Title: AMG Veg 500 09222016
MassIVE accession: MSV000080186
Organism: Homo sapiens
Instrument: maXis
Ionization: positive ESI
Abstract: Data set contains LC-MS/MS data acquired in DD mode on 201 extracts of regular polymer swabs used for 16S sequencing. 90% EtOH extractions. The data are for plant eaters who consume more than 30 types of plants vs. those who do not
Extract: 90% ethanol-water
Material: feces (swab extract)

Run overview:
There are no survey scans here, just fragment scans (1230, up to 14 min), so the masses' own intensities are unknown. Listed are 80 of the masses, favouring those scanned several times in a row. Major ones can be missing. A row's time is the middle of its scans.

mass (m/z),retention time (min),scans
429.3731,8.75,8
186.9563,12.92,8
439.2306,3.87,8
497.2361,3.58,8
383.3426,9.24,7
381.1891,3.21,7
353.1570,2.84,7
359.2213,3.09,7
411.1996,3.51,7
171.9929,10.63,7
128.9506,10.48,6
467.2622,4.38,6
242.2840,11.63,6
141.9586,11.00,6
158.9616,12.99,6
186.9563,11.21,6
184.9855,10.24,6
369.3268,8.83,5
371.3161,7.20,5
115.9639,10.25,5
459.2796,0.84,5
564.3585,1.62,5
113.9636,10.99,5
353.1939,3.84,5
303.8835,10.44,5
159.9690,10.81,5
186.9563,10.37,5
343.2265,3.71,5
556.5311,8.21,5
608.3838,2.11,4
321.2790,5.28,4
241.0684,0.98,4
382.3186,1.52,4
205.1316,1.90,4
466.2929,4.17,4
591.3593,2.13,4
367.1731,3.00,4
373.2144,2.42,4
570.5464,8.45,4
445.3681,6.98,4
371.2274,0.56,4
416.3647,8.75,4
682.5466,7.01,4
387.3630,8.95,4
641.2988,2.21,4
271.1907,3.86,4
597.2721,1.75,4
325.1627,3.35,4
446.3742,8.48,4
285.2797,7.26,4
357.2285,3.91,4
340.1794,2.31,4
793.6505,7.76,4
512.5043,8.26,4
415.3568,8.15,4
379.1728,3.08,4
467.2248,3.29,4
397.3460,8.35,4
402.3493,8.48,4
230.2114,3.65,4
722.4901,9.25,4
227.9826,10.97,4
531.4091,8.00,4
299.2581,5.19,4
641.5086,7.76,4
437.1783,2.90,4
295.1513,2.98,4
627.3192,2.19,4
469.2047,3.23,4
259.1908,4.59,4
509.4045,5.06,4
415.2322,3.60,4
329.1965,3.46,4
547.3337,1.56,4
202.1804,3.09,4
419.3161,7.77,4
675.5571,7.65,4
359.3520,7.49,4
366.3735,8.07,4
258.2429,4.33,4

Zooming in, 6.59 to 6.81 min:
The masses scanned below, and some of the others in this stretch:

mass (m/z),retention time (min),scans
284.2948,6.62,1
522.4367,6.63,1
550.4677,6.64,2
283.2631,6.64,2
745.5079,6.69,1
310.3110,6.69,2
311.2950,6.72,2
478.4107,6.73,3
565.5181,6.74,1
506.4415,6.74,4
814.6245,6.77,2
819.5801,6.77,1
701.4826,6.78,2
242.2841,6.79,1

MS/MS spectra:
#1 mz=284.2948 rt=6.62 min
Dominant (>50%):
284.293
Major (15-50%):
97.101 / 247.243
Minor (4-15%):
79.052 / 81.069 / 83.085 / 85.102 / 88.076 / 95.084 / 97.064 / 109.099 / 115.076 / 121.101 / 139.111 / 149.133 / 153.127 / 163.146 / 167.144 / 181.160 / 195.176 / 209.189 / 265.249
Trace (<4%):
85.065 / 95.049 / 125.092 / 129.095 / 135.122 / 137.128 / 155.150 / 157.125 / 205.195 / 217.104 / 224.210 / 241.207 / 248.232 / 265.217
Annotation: Fragments with one fitting formula: 97.101 C7H13+, 88.076 C4H10NO+, 85.102 C6H13+, 83.085 C6H11+, 81.069 C6H9+.

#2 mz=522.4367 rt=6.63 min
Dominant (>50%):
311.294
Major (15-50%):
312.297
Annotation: Composition C28H60NO7+; not identified further. Some main peaks are unassigned, so the spectrum may be mixed.

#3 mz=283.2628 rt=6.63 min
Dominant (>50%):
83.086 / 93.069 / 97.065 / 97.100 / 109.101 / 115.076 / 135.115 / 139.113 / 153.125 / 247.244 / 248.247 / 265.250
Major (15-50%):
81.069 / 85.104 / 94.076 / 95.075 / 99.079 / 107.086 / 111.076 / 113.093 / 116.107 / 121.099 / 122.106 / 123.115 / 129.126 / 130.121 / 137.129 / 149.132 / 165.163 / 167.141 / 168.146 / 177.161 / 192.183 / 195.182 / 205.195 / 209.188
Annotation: Composition C18H35O2+; not identified further.

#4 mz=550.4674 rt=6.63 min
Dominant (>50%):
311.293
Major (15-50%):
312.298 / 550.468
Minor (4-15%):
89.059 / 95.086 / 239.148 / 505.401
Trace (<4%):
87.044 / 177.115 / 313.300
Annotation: Ion formula probably C30H64NO7+. Some main peaks are unassigned, so the spectrum may be mixed.

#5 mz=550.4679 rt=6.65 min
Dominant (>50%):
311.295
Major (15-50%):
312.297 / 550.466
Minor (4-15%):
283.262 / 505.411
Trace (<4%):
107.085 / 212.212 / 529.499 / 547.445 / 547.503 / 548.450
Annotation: Composition C30H64NO7+; not identified further. Some main peaks are unassigned, so the spectrum may be mixed.

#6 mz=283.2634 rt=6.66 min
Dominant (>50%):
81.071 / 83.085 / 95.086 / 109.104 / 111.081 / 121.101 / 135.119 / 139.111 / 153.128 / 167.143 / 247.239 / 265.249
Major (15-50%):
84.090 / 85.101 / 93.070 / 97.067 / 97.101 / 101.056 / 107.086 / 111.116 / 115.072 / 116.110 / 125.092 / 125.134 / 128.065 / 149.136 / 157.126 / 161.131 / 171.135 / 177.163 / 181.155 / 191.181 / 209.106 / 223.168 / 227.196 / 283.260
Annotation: Composition C18H35O2+; not identified further. A better scan would help confirm this.

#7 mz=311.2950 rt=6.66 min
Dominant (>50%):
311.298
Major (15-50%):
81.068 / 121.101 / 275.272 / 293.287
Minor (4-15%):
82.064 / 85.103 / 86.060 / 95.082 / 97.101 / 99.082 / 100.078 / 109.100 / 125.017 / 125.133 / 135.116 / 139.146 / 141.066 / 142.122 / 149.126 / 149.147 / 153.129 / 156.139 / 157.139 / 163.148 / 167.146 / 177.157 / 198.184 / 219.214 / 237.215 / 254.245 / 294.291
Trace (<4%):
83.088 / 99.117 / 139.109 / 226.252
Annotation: Fragments with one fitting formula: 125.133 C9H17+, 109.100 C8H13+, 99.117 C7H15+, 97.101 C7H13+, 86.060 C4H8NO+.

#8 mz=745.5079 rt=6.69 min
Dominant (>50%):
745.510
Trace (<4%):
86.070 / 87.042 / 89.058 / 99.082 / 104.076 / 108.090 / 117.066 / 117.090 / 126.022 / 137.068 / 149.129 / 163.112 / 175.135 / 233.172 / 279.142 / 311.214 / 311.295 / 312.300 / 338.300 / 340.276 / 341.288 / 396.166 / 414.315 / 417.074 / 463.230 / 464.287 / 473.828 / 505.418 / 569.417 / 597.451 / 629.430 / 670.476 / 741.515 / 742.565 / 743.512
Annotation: Mass differences fit C2H5NO2 to 670.476. Fragments with one fitting formula: 117.066 C4H9N2O2+.

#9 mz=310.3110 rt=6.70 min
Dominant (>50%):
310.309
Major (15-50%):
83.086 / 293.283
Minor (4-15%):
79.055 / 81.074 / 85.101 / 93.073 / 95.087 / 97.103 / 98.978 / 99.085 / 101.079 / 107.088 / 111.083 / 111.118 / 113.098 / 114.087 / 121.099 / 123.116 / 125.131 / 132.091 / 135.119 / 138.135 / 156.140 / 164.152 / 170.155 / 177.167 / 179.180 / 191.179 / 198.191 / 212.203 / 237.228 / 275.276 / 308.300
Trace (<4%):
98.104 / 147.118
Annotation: A weak lead: FA 20:1 amide, C20H39NO, [M+H]+.

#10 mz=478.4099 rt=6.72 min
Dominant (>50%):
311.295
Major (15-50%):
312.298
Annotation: Composition C26H56NO6+; not identified further. Some main peaks are unassigned, so the spectrum may be mixed.

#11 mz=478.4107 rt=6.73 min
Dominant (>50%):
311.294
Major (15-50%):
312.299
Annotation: Composition C26H56NO6+; not identified further. Some main peaks are unassigned, so the spectrum may be mixed.

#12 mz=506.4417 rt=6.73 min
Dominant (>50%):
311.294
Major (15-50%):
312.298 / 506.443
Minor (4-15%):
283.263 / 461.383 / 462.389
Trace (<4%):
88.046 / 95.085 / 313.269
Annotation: Tentative formulas, best first: C28H60NO6+, score 0.09.

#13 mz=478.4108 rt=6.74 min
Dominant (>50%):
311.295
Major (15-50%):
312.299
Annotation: Composition C26H56NO6+; not identified further. Some main peaks are unassigned, so the spectrum may be mixed.

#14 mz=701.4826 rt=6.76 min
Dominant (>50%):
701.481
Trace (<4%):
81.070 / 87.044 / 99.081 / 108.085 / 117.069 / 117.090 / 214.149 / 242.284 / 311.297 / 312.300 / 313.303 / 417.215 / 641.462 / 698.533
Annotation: Ion formula probably C36H70NaO11+. A better scan would help confirm this.

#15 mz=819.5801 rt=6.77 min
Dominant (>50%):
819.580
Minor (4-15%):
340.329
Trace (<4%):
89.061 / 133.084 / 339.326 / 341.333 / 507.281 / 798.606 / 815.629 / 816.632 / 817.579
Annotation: Ion formula probably C42H84NaO13+. Another ion of the same compound would help confirm this.

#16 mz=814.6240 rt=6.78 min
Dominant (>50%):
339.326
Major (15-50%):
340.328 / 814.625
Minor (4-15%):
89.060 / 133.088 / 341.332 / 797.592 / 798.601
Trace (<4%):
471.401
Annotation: C42H88NO13+; most likely C42H84O13 as [M+NH4]+. No structure assigned. (p = 0.81).
Candidates for C42H84O13 [M+NH4]+, with the chance of each: 19% CCCCCCCCCCCCCCCCCCCC(=O)OCCOCCOCCOCCOCCOCCOCCOCCOCCOCCOCCO (in silico); 81% something else
Fragment ions: m/z 89.060 C4H9O2+; m/z 339.326 C22H43O2+; m/z 814.625 C42H88NO13+ (precursor)

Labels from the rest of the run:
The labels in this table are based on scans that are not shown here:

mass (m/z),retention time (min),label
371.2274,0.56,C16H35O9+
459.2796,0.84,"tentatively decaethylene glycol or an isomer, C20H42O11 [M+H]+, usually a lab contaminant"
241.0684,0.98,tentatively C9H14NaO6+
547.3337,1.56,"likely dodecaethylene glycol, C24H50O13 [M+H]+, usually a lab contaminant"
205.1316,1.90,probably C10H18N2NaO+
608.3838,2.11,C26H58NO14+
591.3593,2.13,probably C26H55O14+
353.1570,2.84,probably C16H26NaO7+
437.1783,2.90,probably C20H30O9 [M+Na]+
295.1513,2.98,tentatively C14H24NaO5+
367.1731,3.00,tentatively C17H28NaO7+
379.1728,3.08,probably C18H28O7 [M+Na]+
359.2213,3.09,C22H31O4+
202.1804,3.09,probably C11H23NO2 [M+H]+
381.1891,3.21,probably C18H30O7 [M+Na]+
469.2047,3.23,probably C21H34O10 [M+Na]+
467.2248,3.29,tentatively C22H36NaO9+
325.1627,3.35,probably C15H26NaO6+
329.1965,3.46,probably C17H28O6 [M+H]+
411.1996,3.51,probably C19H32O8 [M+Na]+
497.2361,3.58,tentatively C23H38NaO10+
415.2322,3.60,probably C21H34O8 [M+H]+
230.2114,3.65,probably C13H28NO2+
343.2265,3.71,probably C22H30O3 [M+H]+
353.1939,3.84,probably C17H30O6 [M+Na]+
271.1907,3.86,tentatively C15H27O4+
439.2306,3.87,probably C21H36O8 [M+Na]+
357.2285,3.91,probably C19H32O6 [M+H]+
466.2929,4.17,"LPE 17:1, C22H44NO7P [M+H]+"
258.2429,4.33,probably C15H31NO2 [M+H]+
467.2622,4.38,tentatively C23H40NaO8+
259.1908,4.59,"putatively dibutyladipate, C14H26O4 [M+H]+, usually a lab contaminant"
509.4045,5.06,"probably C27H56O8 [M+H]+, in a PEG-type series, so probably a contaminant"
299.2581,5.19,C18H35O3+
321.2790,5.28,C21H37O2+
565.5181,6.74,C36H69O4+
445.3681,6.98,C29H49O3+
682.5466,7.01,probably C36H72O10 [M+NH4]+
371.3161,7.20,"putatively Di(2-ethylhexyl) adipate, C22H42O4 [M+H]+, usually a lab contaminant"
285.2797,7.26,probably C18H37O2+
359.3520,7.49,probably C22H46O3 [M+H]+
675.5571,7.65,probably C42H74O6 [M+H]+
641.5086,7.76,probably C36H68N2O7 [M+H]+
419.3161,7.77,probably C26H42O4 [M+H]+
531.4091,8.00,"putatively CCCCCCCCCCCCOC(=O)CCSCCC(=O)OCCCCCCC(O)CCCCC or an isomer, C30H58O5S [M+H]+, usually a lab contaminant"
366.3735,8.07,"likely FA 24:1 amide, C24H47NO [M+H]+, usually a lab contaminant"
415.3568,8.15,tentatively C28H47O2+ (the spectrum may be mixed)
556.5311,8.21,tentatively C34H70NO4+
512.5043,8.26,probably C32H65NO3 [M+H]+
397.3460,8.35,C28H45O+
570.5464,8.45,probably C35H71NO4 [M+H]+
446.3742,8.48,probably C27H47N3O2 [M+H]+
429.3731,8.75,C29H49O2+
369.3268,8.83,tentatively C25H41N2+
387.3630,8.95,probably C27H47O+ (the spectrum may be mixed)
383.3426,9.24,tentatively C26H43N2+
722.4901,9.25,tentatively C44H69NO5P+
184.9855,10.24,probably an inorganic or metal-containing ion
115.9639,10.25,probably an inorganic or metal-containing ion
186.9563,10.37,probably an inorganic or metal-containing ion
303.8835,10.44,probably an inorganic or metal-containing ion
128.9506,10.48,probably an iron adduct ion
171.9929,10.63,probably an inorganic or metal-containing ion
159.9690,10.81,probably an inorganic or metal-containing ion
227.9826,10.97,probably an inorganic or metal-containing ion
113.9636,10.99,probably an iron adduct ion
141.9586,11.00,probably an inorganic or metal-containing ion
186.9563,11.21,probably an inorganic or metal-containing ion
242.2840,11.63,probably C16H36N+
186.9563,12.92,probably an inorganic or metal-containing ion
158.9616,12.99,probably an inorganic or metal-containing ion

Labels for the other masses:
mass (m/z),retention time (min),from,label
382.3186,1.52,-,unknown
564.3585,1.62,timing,"probably [M+NH4]+ of the molecule that gives 547.3337 (likely dodecaethylene glycol), usually a lab contaminant"
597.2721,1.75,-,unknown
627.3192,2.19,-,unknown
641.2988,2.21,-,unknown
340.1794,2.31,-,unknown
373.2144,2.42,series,"likely an ethoxylated polymer, one of a series 44.026 Da apart in neutral mass"
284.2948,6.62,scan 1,unknown
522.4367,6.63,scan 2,"probably C28H60NO7+ (the spectrum may be mixed), in a PEG-type series, so probably a contaminant"
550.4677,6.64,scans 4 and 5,"tentatively C30H64NO7+ (the spectrum may be mixed), in a PEG-type series, so probably a contaminant"
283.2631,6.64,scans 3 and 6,probably C18H35O2+
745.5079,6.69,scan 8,unknown
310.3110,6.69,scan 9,"tentatively FA 20:1 amide, C20H39NO [M+H]+"
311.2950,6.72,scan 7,unknown
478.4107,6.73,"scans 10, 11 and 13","probably C26H56NO6+ (the spectrum may be mixed), in a PEG-type series, so probably a contaminant"
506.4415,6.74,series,"likely an ethoxylated polymer, one of a series 44.026 Da apart in neutral mass"
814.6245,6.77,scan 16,probably C42H84O13 [M+NH4]+
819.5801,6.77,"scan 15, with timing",probably [M+Na]+ of the molecule that gives 814.6245 (C42H84O13)
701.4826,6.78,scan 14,tentatively C36H70NaO11+
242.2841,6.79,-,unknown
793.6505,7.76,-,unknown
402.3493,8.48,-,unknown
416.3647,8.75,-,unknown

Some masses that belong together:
- At 1.56 min, 2 masses probably come from one molecule, likely dodecaethylene glycol (C24H50O13), usually a lab contaminant: 547.3337 [M+H]+ and 564.3585 [M+NH4]+.
- At 6.77 min, 2 masses probably come from one molecule, C42H84O13: 814.6245 [M+NH4]+ and 819.5801 [M+Na]+.